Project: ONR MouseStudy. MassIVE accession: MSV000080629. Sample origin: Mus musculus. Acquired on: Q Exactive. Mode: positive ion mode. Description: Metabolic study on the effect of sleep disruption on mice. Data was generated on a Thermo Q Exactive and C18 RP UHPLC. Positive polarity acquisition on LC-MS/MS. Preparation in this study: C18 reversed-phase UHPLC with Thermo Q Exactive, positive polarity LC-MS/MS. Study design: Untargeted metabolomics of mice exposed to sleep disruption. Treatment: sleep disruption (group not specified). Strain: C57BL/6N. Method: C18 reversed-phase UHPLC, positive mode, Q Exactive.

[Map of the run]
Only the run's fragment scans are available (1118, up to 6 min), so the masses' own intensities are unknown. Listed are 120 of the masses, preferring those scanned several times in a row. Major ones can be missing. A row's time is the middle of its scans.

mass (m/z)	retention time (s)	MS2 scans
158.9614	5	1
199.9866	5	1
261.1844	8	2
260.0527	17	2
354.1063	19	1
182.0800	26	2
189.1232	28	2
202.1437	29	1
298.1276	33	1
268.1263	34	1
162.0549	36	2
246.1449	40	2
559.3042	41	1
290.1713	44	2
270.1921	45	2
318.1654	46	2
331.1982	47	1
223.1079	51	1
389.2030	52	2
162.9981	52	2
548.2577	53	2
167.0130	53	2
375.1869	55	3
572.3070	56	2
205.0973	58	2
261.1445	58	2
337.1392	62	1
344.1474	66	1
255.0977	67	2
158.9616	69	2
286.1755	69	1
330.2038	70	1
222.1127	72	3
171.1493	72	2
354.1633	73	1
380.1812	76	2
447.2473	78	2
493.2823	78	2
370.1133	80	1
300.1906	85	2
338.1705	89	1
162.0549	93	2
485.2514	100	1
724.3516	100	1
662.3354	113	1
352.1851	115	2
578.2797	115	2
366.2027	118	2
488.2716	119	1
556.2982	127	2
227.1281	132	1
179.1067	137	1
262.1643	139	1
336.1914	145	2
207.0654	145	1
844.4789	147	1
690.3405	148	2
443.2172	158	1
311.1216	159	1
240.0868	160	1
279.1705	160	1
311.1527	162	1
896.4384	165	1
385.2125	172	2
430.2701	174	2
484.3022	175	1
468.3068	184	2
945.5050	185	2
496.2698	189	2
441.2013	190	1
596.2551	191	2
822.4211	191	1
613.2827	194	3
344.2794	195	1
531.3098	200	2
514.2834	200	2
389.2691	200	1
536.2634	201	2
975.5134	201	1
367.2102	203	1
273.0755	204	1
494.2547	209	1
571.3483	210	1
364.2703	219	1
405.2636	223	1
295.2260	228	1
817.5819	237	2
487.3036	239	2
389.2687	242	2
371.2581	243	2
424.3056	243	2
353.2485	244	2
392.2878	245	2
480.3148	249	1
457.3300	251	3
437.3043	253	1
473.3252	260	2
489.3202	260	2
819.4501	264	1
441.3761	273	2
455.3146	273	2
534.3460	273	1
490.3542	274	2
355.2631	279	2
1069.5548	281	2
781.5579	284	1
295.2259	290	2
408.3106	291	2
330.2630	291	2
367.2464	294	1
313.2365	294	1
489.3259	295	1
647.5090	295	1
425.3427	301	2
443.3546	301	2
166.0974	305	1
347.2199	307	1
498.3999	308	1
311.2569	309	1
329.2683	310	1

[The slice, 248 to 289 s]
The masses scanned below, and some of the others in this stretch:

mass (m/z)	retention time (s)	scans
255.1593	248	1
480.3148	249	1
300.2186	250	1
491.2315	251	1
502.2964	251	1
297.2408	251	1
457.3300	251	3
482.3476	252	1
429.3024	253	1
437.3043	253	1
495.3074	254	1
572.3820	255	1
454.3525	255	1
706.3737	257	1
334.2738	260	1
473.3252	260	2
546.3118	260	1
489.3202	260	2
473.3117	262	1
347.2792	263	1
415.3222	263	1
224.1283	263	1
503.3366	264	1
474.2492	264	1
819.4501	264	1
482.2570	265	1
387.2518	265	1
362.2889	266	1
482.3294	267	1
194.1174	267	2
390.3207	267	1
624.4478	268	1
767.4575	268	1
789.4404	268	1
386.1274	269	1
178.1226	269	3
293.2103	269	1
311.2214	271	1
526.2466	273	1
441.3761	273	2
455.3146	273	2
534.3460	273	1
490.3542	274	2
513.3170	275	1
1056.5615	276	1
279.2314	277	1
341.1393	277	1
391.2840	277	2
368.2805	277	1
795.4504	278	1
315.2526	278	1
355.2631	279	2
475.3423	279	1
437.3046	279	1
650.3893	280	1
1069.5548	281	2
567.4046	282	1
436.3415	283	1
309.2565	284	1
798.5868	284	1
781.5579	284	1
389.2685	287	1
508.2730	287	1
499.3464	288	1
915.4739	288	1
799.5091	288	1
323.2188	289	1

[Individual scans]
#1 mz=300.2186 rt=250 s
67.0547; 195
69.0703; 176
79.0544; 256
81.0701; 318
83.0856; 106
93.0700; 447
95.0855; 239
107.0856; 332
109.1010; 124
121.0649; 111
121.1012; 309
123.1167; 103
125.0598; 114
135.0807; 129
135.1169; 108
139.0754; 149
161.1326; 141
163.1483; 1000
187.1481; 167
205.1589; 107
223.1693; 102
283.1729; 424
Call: Small ions: 163.1483 C12H19+, 135.1169 C10H15+, 125.0598 C7H9O2+, 123.1167 C9H15+, 121.1012 C9H13+, 109.1010 C8H13+, 107.0856 C8H11+, 95.0855 C7H11+, 93.0700 C7H9+, 83.0856 C6H11+, 81.0701 C6H9+, 79.0544 C6H7+, 69.0703 C5H9+, 67.0547 C5H7+. Formula: undetermined. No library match.

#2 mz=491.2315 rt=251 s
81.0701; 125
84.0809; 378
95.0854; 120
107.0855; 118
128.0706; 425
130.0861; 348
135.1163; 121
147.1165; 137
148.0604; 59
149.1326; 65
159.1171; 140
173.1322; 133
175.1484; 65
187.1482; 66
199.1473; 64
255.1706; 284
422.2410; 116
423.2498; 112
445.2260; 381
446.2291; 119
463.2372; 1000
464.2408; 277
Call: Precursor loses CO to 463.2372, CH2O2 to 445.2260. Small ions: 173.1322 C13H17+, 159.1171 C12H15+, 149.1326 C11H17+, 147.1165 C11H15+, 135.1163 C10H15+, 128.0706 C6H10NO2+, 107.0855 C8H11+, 95.0854 C7H11+, 84.0809 C5H10N+, 81.0701 C6H9+. Commonly read as 84.0809 (lysine or pipecolate immonium), though other structures fit. Tentative formulas, best first: C32H31N2O3+ 0.47. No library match.

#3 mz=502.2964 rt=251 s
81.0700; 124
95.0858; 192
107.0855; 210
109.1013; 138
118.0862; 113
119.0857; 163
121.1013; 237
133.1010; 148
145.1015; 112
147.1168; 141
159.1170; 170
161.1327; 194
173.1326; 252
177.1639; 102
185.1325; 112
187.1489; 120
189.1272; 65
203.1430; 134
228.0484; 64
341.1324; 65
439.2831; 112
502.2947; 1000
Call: Ion C27H45NNaO4S+, likely [M+Na]+ of C27H45NO4S; structure open. Confidence 0.86. Likely class: Steroids and steroid derivatives. This ion alone may not settle the call.
Peaks:
- 502.2947 precursor
- 228.0484 C13H10NOS+
- 203.1430 C14H19O+
- 189.1272 C13H17O+
- 187.1489 C14H19+
- 185.1325 C14H17+
- 177.1639 C13H21+
- 173.1326 C13H17+
- 161.1327 C12H17+
- 159.1170 C12H15+
- 147.1168 C11H15+
- 145.1015 C11H13+
- 133.1010 C10H13+
- 121.1013 C9H13+
- 119.0857 C9H11+
- 118.0862 C5H12NO2+
- 109.1013 C8H13+
- 107.0855 C8H11+
- 95.0858 C7H11+
- 81.0700 C6H9+

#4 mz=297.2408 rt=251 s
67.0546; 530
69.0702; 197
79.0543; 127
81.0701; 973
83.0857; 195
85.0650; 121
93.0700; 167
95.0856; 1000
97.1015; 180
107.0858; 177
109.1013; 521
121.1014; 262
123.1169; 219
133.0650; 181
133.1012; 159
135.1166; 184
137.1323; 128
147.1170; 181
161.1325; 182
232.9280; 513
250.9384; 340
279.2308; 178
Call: Tentatively the lipid FA 18:1;O2 (C18H34O4, [M+H-H2O]+). Confidence 0.54.
Peaks:
- 279.2308 C18H31O2+ loss of H2O
- 161.1325 C12H17+
- 147.1170 C11H15+
- 137.1323 C10H17+
- 135.1166 C10H15+
- 133.1012 C10H13+
- 133.0650 C9H9O+
- 123.1169 C9H15+
- 121.1014 C9H13+
- 109.1013 C8H13+
- 107.0858 C8H11+
- 97.1015 C7H13+
- 95.0856 C7H11+
- 93.0700 C7H9+
- 85.0650 C5H9O+
- 83.0857 C6H11+
- 81.0701 C6H9+
- 79.0543 C6H7+
- 69.0702 C5H9+
- 67.0546 C5H7+

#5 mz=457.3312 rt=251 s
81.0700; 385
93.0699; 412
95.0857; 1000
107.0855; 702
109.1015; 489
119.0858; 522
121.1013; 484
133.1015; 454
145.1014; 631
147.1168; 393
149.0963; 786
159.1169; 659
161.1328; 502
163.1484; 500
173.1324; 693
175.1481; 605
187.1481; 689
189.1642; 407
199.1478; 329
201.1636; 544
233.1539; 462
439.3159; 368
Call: Small ions: 173.1324 C13H17+, 163.1484 C12H19+, 161.1328 C12H17+, 159.1169 C12H15+, 149.0963 C10H13O+, 147.1168 C11H15+, 145.1014 C11H13+, 133.1015 C10H13+, 121.1013 C9H13+, 119.0858 C9H11+, 109.1015 C8H13+, 107.0855 C8H11+, 95.0857 C7H11+, 93.0699 C7H9+, 81.0700 C6H9+. Formula: undetermined. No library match.

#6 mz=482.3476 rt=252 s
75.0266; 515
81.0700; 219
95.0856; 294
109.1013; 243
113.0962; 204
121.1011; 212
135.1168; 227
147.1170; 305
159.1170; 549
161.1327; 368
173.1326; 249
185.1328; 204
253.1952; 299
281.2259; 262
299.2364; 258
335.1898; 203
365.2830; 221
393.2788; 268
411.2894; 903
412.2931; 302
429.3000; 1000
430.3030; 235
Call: Ion C27H48NO6+, likely [M+NH4]+ of C27H44O6; structure open. Confidence 0.90. Likely class: Steroids and steroid derivatives.
Peaks:
- 429.3000 C27H41O4+ loss of 2 H2O + NH3
- 411.2894 C27H39O3+
- 393.2788 C27H37O2+
- 365.2830 C26H37O+
- 253.1952 C19H25+
- 185.1328 C14H17+
- 173.1326 C13H17+
- 161.1327 C12H17+
- 159.1170 C12H15+
- 147.1170 C11H15+
- 135.1168 C10H15+
- 121.1011 C9H13+
- 113.0962 C7H13O+
- 109.1013 C8H13+
- 95.0856 C7H11+
- 81.0700 C6H9+

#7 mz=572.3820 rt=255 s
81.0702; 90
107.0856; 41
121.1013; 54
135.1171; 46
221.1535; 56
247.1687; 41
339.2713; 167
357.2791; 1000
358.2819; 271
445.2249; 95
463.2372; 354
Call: Ion formula C30H54NO9+; adduct and structure open. Much of the strong signal is not assigned to this ion.

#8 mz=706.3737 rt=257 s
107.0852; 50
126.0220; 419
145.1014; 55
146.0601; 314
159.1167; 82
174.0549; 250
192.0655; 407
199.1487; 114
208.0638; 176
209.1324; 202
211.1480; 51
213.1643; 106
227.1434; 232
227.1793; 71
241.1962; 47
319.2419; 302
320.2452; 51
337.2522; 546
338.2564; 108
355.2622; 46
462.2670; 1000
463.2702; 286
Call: Best ion formula, uncertain: C36H56N3O9S+. Confidence 0.56.
Peaks:
- 462.2670 C26H40NO4S+
- 355.2622 C24H35O2+
- 241.1962 C18H25+
- 227.1793 C17H23+
- 227.1434 C16H19O+
- 213.1643 C16H21+
- 211.1480 C16H19+
- 208.0638 C7H14NO4S+
- 199.1487 C15H19+
- 192.0655 C10H10NO3+
- 174.0549 C10H8NO2+
- 159.1167 C12H15+
- 146.0601 C9H8NO+
- 145.1014 C11H13+
- 126.0220 C2H8NO3S+
- 107.0852 C8H11+

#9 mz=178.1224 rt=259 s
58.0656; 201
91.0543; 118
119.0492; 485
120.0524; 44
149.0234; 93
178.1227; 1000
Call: Ion formula C11H16NO+; adduct and structure open. Confidence 1.00. Likely class: Benzene and substituted derivatives.
Ranked candidates for C11H16NO [M]+:
- (3-formylphenyl)methyl-trimethylazanium, C[N+](C)(C)Cc1cccc(C=O)c1: 34%
- (2-formylphenyl)methyl-trimethylazanium, C[N+](C)(C)Cc1ccccc1C=O: 27%
- trimethyl(phenacyl)azanium, C[N+](C)(C)CC(=O)c1ccccc1: 16%
- (4-formylphenyl)methyl-trimethylazanium, C[N+](C)(C)Cc1ccc(C=O)cc1: 4%
- none of these: 19%
Peaks:
- 178.1227 precursor
- 119.0492 C8H7O+ loss of C3H9N
- 91.0543 C7H7+ loss of C4H9NO
- 58.0656 C3H8N+

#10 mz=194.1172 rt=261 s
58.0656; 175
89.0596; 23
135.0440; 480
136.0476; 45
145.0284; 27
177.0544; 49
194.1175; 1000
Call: Ion formula C11H16NO2+; adduct and structure open. Confidence 1.00.
Ranked candidates for C11H16NO2 [M]+:
- (4-carboxyphenyl)methyl-trimethylazanium, C[N+](C)(C)Cc1ccc(C(=O)O)cc1: 15%
- none of these: 85%
Peaks:
- 194.1175 precursor
- 135.0440 C8H7O2+ loss of C3H9N
- 58.0656 C3H8N+

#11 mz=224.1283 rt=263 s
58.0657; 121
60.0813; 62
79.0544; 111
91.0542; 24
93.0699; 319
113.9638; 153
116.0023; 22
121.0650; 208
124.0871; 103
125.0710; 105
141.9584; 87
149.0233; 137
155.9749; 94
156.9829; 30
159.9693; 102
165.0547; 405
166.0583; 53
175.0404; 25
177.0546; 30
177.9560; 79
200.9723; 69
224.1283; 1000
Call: Ion formula C12H18NO3+; adduct and structure open. Confidence 1.00.
Peaks:
- 224.1283 precursor
- 165.0547 C9H9O3+ loss of C3H9N
- 121.0650 C8H9O+
- 93.0699 C7H9+
- 91.0542 C7H7+
- 79.0544 C6H7+
- 60.0813 C3H10N+
- 58.0657 C3H8N+

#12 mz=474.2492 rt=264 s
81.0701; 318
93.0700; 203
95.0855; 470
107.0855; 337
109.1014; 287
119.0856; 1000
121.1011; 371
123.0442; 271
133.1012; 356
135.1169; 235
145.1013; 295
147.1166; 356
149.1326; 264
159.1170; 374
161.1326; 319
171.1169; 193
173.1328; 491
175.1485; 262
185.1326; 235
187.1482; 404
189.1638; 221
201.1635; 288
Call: Tentative formulas, best first: C26H36NO7+ 0.68. If C26H36NO7+: peaks explained: 201.1635 C15H21+, 189.1638 C14H21+, 187.1482 C14H19+, 185.1326 C14H17+, 175.1485 C13H19+, 173.1328 C13H17+, 171.1169 C13H15+, 161.1326 C12H17+, 159.1170 C12H15+, 149.1326 C11H17+, 147.1166 C11H15+, 145.1013 C11H13+, 135.1169 C10H15+, 133.1012 C10H13+, 123.0442 C7H7O2+, 121.1011 C9H13+, 119.0856 C9H11+, 109.1014 C8H13+, 107.0855 C8H11+, 95.0855 C7H11+, 93.0700 C7H9+, 81.0701 C6H9+. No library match.

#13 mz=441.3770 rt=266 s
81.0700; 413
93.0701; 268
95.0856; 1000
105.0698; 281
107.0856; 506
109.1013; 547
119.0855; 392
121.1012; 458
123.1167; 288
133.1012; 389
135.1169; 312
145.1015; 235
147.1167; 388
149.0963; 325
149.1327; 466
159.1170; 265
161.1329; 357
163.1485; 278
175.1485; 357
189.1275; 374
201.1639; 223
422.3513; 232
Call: Small ions: 163.1485 C12H19+, 161.1329 C12H17+, 159.1170 C12H15+, 149.1327 C11H17+, 149.0963 C10H13O+, 147.1167 C11H15+, 145.1015 C11H13+, 135.1169 C10H15+, 133.1012 C10H13+, 123.1167 C9H15+, 121.1012 C9H13+, 119.0855 C9H11+, 109.1013 C8H13+, 107.0856 C8H11+, 105.0698 C8H9+, 95.0856 C7H11+, 93.0701 C7H9+, 81.0700 C6H9+. Tentative formulas, best first: C27H53O2S+ 0.27. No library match. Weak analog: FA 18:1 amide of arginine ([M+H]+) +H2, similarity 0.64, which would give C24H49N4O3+.

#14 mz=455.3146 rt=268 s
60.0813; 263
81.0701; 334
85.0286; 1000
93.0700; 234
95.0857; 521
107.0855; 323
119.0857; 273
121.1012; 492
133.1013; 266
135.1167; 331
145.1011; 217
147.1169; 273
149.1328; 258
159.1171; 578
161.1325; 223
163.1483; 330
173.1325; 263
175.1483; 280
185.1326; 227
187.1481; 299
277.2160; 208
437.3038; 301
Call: Ion formula C29H43O4+; adduct and structure open. Confidence 0.97.
Peaks:
- 437.3038 C29H41O3+ loss of H2O
- 277.2160 C18H29O2+
- 187.1481 C14H19+
- 185.1326 C14H17+
- 175.1483 C13H19+
- 173.1325 C13H17+
- 163.1483 C12H19+
- 161.1325 C12H17+
- 159.1171 C12H15+
- 149.1328 C11H17+
- 147.1169 C11H15+
- 145.1011 C11H13+
- 135.1167 C10H15+
- 133.1013 C10H13+
- 121.1012 C9H13+
- 119.0857 C9H11+
- 107.0855 C8H11+
- 95.0857 C7H11+
- 93.0700 C7H9+
- 85.0286 C4H5O2+
- 81.0701 C6H9+

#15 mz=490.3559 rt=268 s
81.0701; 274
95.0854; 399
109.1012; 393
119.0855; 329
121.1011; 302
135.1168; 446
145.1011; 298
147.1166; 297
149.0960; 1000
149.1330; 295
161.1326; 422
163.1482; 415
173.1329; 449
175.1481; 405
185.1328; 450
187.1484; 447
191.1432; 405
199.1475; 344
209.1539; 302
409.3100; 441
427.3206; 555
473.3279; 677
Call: Ion C29H48NO5+, likely [M+NH4]+ of C29H44O5; structure open. Confidence 0.95.
Peaks:
- 473.3279 C29H45O5+ loss of NH3
- 427.3206 C28H43O3+ loss of CH5NO2
- 409.3100 C28H41O2+
- 209.1539 C13H21O2+
- 199.1475 C15H19+
- 191.1432 C13H19O+
- 187.1484 C14H19+
- 185.1328 C14H17+
- 175.1481 C13H19+
- 173.1329 C13H17+
- 163.1482 C12H19+
- 161.1326 C12H17+
- 149.1330 C11H17+
- 149.0960 C10H13O+
- 147.1166 C11H15+
- 145.1011 C11H13+
- 135.1168 C10H15+
- 121.1011 C9H13+
- 119.0855 C9H11+
- 109.1012 C8H13+
- 95.0854 C7H11+
- 81.0701 C6H9+

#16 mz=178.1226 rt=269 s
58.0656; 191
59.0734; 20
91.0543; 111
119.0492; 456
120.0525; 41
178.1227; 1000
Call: Ion formula C11H16NO+; adduct and structure open. Confidence 1.00. Likely class: Benzene and substituted derivatives.
Ranked candidates for C11H16NO [M]+:
- (3-formylphenyl)methyl-trimethylazanium, C[N+](C)(C)Cc1cccc(C=O)c1: 34%
- (2-formylphenyl)methyl-trimethylazanium, C[N+](C)(C)Cc1ccccc1C=O: 27%
- trimethyl(phenacyl)azanium, C[N+](C)(C)CC(=O)c1ccccc1: 16%
- (4-formylphenyl)methyl-trimethylazanium, C[N+](C)(C)Cc1ccc(C=O)cc1: 4%
- none of these: 19%
Peaks:
- 178.1227 precursor
- 119.0492 C8H7O+ loss of C3H9N
- 91.0543 C7H7+ loss of C4H9NO
- 58.0656 C3H8N+

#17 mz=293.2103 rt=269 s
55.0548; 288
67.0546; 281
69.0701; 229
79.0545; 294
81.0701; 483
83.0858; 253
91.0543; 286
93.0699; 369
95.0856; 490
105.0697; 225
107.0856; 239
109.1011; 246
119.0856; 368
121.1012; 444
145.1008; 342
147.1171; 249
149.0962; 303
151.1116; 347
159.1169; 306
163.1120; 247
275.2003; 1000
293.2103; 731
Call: Ion formula C18H29O3+; adduct and structure open. Confidence 1.00. Likely class: Fatty Acyls.
Peaks:
- 293.2103 precursor
- 275.2003 C18H27O2+ loss of H2O
- 163.1120 C11H15O+
- 159.1169 C12H15+
- 151.1116 C10H15O+
- 149.0962 C10H13O+
- 147.1171 C11H15+
- 145.1008 C11H13+
- 121.1012 C9H13+
- 119.0856 C9H11+
- 109.1011 C8H13+
- 107.0856 C8H11+
- 105.0697 C8H9+
- 95.0856 C7H11+
- 93.0699 C7H9+
- 91.0543 C7H7+
- 83.0858 C6H11+
- 81.0701 C6H9+
- 79.0545 C6H7+
- 69.0701 C5H9+
- 67.0546 C5H7+
- 55.0548 C4H7+

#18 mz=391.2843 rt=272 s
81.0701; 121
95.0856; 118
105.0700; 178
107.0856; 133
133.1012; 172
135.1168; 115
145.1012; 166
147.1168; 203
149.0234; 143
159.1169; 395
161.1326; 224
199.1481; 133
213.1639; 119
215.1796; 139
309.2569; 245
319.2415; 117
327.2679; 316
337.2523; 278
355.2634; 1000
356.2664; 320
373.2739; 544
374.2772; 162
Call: Likely cholic acid, CC(CCC(=O)O)C1CCC2C3C(O)CC4CC(O)CCC4(C)C3CC(O)C12C or a close isomer (C24H40O5, [M+H-H2O]+). Confidence 0.73. Likely class: Steroids and steroid derivatives.
Ranked candidates:
- cholic acid, CC(CCC(=O)O)C1CCC2C3C(O)CC4CC(O)CCC4(C)C3CC(O)C12C as [M+H-H2O]+: 35%
- CC(CCC(=O)O)C1CCC2C3CCC4CC(O)CCC4(C)C34OC4CC12C as [M+H]+: 4%
- 3beta-Hydroxy-11-oxo-5beta-cholan-24-oic Acid, CC(CCC(=O)O)C1CCC2C3CCC4CC(O)CCC4(C)C3C(=O)CC12C as [M+H]+: 4%
- CC(CCC(=O)O)C1CCC2C3C(O)CC4CC(O)CCC4(C)C3C(O)CC12C as [M+H-H2O]+: 4%
- 3alpha,12alpha,15alpha-Trihydroxy-5beta-cholan-24-oic Acid, CC(CCC(=O)O)C1CC(O)C2C3CCC4CC(O)CCC4(C)C3CC(O)C12C as [M+H-H2O]+: 4%
- none of these: 49%
Peaks:
- 373.2739 C24H37O3+ loss of H2O
- 355.2634 C24H35O2+ loss of 2 H2O
- 337.2523 C24H33O+ loss of 3 H2O
- 327.2679 C23H35O+ loss of CH2O2 + H2O
- 319.2415 C24H31+
- 309.2569 C23H33+
- 215.1796 C16H23+
- 213.1639 C16H21+
- 199.1481 C15H19+
- 161.1326 C12H17+
- 159.1169 C12H15+
- 149.0234 C8H5O3+
- 147.1168 C11H15+
- 145.1012 C11H13+
- 135.1168 C10H15+
- 133.1012 C10H13+
- 107.0856 C8H11+
- 105.0700 C8H9+
- 95.0856 C7H11+
- 81.0701 C6H9+

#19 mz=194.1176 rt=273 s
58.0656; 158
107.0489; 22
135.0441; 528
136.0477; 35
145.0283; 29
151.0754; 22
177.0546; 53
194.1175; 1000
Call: Ion formula C11H16NO2+; adduct and structure open. Confidence 1.00.
Ranked candidates for C11H16NO2 [M]+:
- (4-carboxyphenyl)methyl-trimethylazanium, C[N+](C)(C)Cc1ccc(C(=O)O)cc1: 15%
- none of these: 85%
Peaks:
- 194.1175 precursor
- 151.0754 C9H11O2+ loss of C2H5N
- 135.0441 C8H7O2+ loss of C3H9N
- 107.0489 C7H7O+ loss of C4H9NO
- 58.0656 C3H8N+

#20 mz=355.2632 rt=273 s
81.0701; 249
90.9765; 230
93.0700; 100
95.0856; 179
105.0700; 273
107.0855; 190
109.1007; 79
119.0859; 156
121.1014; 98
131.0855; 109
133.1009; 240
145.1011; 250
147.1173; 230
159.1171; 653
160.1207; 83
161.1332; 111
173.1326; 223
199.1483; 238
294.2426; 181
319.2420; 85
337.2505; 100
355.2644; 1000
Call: Ion formula C24H35O2+; adduct and structure open. Confidence 1.00. Likely class: Steroids and steroid derivatives. Possibly formed in the source.
Peaks:
- 355.2644 precursor
- 319.2420 C24H31+ loss of 2 H2O
- 199.1483 C15H19+
- 173.1326 C13H17+
- 161.1332 C12H17+
- 159.1171 C12H15+
- 147.1173 C11H15+
- 145.1011 C11H13+
- 133.1009 C10H13+
- 131.0855 C10H11+
- 121.1014 C9H13+
- 119.0859 C9H11+
- 109.1007 C8H13+
- 107.0855 C8H11+
- 105.0700 C8H9+
- 95.0856 C7H11+
- 93.0700 C7H9+
- 81.0701 C6H9+

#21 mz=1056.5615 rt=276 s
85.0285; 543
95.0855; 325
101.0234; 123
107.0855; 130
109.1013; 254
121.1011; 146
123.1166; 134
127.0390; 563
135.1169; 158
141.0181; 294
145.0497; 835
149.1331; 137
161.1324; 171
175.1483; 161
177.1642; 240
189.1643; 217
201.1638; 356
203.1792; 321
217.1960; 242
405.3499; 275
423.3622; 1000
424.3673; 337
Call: Small ions: 161.1324 C12H17+, 149.1331 C11H17+, 135.1169 C10H15+, 127.0390 C6H7O3+, 123.1166 C9H15+, 121.1011 C9H13+, 109.1013 C8H13+, 107.0855 C8H11+, 101.0234 C4H5O3+, 95.0855 C7H11+, 85.0285 C4H5O2+. Formula: undetermined. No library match.

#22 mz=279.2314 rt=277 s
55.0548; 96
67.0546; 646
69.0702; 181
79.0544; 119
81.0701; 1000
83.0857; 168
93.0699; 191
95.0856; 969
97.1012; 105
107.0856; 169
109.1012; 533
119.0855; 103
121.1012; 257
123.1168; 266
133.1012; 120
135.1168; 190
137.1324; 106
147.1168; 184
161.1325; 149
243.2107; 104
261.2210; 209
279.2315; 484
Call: Ion formula C18H31O2+; adduct and structure open. Confidence 1.00. Likely class: Fatty Acyls. Possibly formed in the source.
Peaks:
- 279.2315 precursor
- 261.2210 C18H29O+ loss of H2O
- 243.2107 C18H27+ loss of 2 H2O
- 161.1325 C12H17+
- 147.1168 C11H15+
- 137.1324 C10H17+
- 135.1168 C10H15+
- 133.1012 C10H13+
- 123.1168 C9H15+
- 121.1012 C9H13+
- 119.0855 C9H11+
- 109.1012 C8H13+
- 107.0856 C8H11+
- 97.1012 C7H13+
- 95.0856 C7H11+
- 93.0699 C7H9+
- 83.0857 C6H11+
- 81.0701 C6H9+
- 79.0544 C6H7+
- 69.0702 C5H9+
- 67.0546 C5H7+
- 55.0548 C4H7+

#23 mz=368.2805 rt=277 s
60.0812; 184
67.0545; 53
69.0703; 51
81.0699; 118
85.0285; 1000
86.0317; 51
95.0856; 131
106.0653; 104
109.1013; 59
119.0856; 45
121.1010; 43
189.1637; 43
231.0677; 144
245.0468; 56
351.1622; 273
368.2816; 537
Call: Best ion formula, uncertain: C21H38NO4+. Confidence 0.58. Likely class: Fatty Acyls.
Peaks:
- 368.2816 precursor
- 189.1637 C14H21+
- 121.1010 C9H13+
- 119.0856 C9H11+
- 109.1013 C8H13+
- 106.0653 C7H8N+
- 95.0856 C7H11+
- 85.0285 C4H5O2+
- 81.0699 C6H9+
- 69.0703 C5H9+
- 67.0545 C5H7+
- 60.0812 C3H10N+

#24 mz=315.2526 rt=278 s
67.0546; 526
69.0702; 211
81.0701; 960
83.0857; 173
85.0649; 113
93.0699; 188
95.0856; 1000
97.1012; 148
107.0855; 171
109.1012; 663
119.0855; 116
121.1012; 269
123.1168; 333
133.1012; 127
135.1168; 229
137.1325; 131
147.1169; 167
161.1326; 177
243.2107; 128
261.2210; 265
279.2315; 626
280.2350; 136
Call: Tentatively the lipid FA 18:1;O2 (C18H34O4, [M+H]+). Confidence 0.54.
Peaks:
- 279.2315 C18H31O2+ loss of 2 H2O
- 261.2210 C18H29O+ loss of 3 H2O
- 243.2107 C18H27+
- 161.1326 C12H17+
- 147.1169 C11H15+
- 137.1325 C10H17+
- 135.1168 C10H15+
- 133.1012 C10H13+
- 123.1168 C9H15+
- 121.1012 C9H13+
- 119.0855 C9H11+
- 109.1012 C8H13+
- 107.0855 C8H11+
- 97.1012 C7H13+
- 95.0856 C7H11+
- 93.0699 C7H9+
- 85.0649 C5H9O+
- 83.0857 C6H11+
- 81.0701 C6H9+
- 69.0702 C5H9+
- 67.0546 C5H7+

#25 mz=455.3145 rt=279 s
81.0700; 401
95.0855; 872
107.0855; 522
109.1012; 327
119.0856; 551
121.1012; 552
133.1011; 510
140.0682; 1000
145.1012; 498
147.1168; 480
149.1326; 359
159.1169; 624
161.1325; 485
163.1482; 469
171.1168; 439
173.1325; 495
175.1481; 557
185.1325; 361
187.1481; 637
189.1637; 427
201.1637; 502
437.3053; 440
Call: Ion formula C29H43O4+; adduct and structure open. Confidence 1.00.
Peaks:
- 437.3053 C29H41O3+ loss of H2O
- 201.1637 C15H21+
- 189.1637 C14H21+
- 187.1481 C14H19+
- 185.1325 C14H17+
- 175.1481 C13H19+
- 173.1325 C13H17+
- 171.1168 C13H15+
- 163.1482 C12H19+
- 161.1325 C12H17+
- 159.1169 C12H15+
- 149.1326 C11H17+
- 147.1168 C11H15+
- 145.1012 C11H13+
- 133.1011 C10H13+
- 121.1012 C9H13+
- 119.0856 C9H11+
- 109.1012 C8H13+
- 107.0855 C8H11+
- 95.0855 C7H11+
- 81.0700 C6H9+

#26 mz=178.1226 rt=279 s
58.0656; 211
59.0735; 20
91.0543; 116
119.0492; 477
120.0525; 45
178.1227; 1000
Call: Ion formula C11H16NO+; adduct and structure open. Confidence 1.00. Likely class: Benzene and substituted derivatives.
Ranked candidates for C11H16NO [M]+:
- (3-formylphenyl)methyl-trimethylazanium, C[N+](C)(C)Cc1cccc(C=O)c1: 34%
- (2-formylphenyl)methyl-trimethylazanium, C[N+](C)(C)Cc1ccccc1C=O: 27%
- trimethyl(phenacyl)azanium, C[N+](C)(C)CC(=O)c1ccccc1: 16%
- (4-formylphenyl)methyl-trimethylazanium, C[N+](C)(C)Cc1ccc(C=O)cc1: 4%
- none of these: 19%
Peaks:
- 178.1227 precursor
- 119.0492 C8H7O+ loss of C3H9N
- 91.0543 C7H7+ loss of C4H9NO
- 58.0656 C3H8N+

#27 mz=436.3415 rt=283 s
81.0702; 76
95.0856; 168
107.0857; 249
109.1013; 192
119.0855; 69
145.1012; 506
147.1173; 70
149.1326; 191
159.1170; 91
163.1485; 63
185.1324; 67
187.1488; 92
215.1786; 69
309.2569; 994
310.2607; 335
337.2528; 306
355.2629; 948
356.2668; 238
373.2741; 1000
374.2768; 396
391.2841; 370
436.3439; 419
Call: Ion formula C26H46NO4+; adduct and structure open. Confidence 0.91. Likely class: Steroids and steroid derivatives.
Peaks:
- 436.3439 precursor
- 391.2841 C24H39O4+ loss of C2H7N
- 373.2741 C24H37O3+
- 355.2629 C24H35O2+
- 337.2528 C24H33O+
- 309.2569 C23H33+
- 215.1786 C16H23+
- 187.1488 C14H19+
- 185.1324 C14H17+
- 163.1485 C12H19+
- 159.1170 C12H15+
- 149.1326 C11H17+
- 147.1173 C11H15+
- 145.1012 C11H13+
- 119.0855 C9H11+
- 109.1013 C8H13+
- 107.0857 C8H11+
- 95.0856 C7H11+
- 81.0702 C6H9+

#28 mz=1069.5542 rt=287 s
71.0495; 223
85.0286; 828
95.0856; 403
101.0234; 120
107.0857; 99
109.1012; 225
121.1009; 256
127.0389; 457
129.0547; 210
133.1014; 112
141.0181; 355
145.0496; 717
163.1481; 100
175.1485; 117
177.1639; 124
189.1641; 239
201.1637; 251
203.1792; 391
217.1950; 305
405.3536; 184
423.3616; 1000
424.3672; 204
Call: Likely Soyasaponin bg, CC1=C(O)C(=O)CC(OC2CC(C)(C)CC3C4=CCC5C6(C)CCC(OC7OC(C(=O)O)C(O)C(O)C7OC7OC(CO)C(O)C(O)C7OC7OC(C)C(O)C(O)C7O)C(C)(CO)C6CCC5(C)C4(C)CCC23C)O1 or a close isomer (C54H84O21, [M+H]+). Confidence 0.88.
Ranked candidates:
- Soyasaponin bg, CC1=C(O)C(=O)CC(OC2CC(C)(C)CC3C4=CCC5C6(C)CCC(OC7OC(C(=O)O)C(O)C(O)C7OC7OC(CO)C(O)C(O)C7OC7OC(C)C(O)C(O)C7O)C(C)(CO)C6CCC5(C)C4(C)CCC23C)O1 as [M+H]+: 21%
- Primulic acid, CC1OC(OC2C(OC3CCC4(C)C(CCC5(C)C4CC=C4C6CC(C)(C)CCC6(CO)C(O)CC45C)C3(C)C)OC(C(=O)O)C(OC3OC(COC4OC(CO)C(O)C(O)C4O)C(O)C(O)C3O)C2O)C(O)C(O)C1O as [M+H-2H2O]+: 3%
- none of these: 76%
Peaks:
- 423.3616 C30H47O+
- 405.3536 C30H45+
- 217.1950 C16H25+
- 203.1792 C15H23+
- 201.1637 C15H21+
- 189.1641 C14H21+
- 177.1639 C13H21+
- 175.1485 C13H19+
- 163.1481 C12H19+
- 145.0496 C6H9O4+
- 141.0181 C6H5O4+
- 133.1014 C10H13+
- 129.0547 C6H9O3+
- 127.0389 C6H7O3+
- 121.1009 C9H13+
- 109.1012 C8H13+
- 107.0857 C8H11+
- 101.0234 C4H5O3+
- 95.0856 C7H11+
- 85.0286 C4H5O2+
- 71.0495 C4H7O+

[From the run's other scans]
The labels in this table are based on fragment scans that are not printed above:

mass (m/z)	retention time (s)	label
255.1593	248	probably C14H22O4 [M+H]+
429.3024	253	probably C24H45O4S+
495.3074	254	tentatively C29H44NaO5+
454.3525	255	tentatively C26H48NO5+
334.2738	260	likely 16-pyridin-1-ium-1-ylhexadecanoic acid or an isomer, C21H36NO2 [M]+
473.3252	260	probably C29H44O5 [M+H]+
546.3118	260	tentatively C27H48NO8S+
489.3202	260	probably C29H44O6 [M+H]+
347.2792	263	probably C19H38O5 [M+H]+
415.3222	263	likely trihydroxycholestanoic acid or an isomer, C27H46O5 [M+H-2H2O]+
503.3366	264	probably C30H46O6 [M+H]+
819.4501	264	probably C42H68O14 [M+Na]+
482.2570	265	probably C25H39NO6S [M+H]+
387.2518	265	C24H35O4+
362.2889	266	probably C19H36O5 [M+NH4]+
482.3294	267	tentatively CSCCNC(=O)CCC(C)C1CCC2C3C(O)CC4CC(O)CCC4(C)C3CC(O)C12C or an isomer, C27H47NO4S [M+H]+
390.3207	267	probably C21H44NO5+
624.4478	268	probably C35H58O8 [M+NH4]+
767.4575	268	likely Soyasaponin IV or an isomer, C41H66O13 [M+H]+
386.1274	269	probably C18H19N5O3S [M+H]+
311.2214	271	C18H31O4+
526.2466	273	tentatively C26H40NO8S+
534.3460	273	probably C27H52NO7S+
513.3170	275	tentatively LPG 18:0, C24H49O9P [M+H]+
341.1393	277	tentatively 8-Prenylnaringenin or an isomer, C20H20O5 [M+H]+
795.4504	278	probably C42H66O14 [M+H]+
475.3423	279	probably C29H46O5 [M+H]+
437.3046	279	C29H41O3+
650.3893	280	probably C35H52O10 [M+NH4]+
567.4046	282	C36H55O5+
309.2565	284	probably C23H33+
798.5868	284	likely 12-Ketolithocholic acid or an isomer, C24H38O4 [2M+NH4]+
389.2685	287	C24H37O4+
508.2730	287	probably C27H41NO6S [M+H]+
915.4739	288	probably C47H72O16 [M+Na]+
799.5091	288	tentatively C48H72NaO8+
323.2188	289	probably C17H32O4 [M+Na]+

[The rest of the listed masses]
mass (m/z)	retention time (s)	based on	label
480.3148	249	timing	probably [M+H]+ of the molecule that gives 502.2964 (C27H45NO4S)
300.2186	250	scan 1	unknown
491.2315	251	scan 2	unknown
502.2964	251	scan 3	probably C27H45NO4S [M+Na]+
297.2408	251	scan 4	tentatively FA 18:1;O2, C18H34O4 [M+H-H2O]+
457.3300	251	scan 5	unknown
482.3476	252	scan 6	probably C27H44O6 [M+NH4]+
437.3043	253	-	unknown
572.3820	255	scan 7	probably C30H54NO9+ (the spectrum may be mixed)
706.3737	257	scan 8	tentatively C36H56N3O9S+
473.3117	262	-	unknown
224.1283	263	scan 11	C12H18NO3+
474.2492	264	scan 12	unknown
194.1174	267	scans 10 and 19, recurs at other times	C11H16NO2+ (perhaps background, or a peak's tail)
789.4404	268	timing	probably [M+Na]+ of the molecule that gives 767.4575 (likely Soyasaponin IV or an isomer)
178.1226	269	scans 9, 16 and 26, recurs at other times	C11H16NO+ (perhaps background, or a peak's tail)
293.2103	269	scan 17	C18H29O3+
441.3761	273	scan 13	unknown
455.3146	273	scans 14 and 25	C29H43O4+
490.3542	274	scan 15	probably C29H44O5 [M+NH4]+
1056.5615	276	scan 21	unknown
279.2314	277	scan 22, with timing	probably [M+H-2H2O]+ of the molecule that gives 315.2526 (tentatively FA 18:1;O2)
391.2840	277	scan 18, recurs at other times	likely cholic acid or an isomer, C24H40O5 [M+H-H2O]+ (perhaps background, or a peak's tail)
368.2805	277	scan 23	tentatively C21H38NO4+
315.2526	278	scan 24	tentatively FA 18:1;O2, C18H34O4 [M+H]+
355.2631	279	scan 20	C24H35O2+
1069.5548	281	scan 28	likely Soyasaponin bg or an isomer, C54H84O21 [M+H]+
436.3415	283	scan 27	C26H46NO4+
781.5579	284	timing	probably [2M+H]+ of the molecule that gives 798.5868 (likely 12-Ketolithocholic acid or an isomer)
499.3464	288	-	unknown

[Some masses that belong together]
- At 251 s, 2 masses probably come from one molecule, C27H45NO4S: 502.2964 [M+Na]+ and 480.3148 [M+H]+.
- At 268 s, 2 masses probably come from one molecule, likely Soyasaponin IV or an isomer (C41H66O13): 767.4575 [M+H]+ and 789.4404 [M+Na]+.
- At 278 s, 2 masses probably come from one molecule, tentatively FA 18:1;O2 (C18H34O4): 315.2526 [M+H]+ and 279.2314 [M+H-2H2O]+.
- At 284 s, 2 masses probably come from one molecule, likely 12-Ketolithocholic acid or an isomer (C24H38O4): 798.5868 [2M+NH4]+ and 781.5579 [2M+H]+.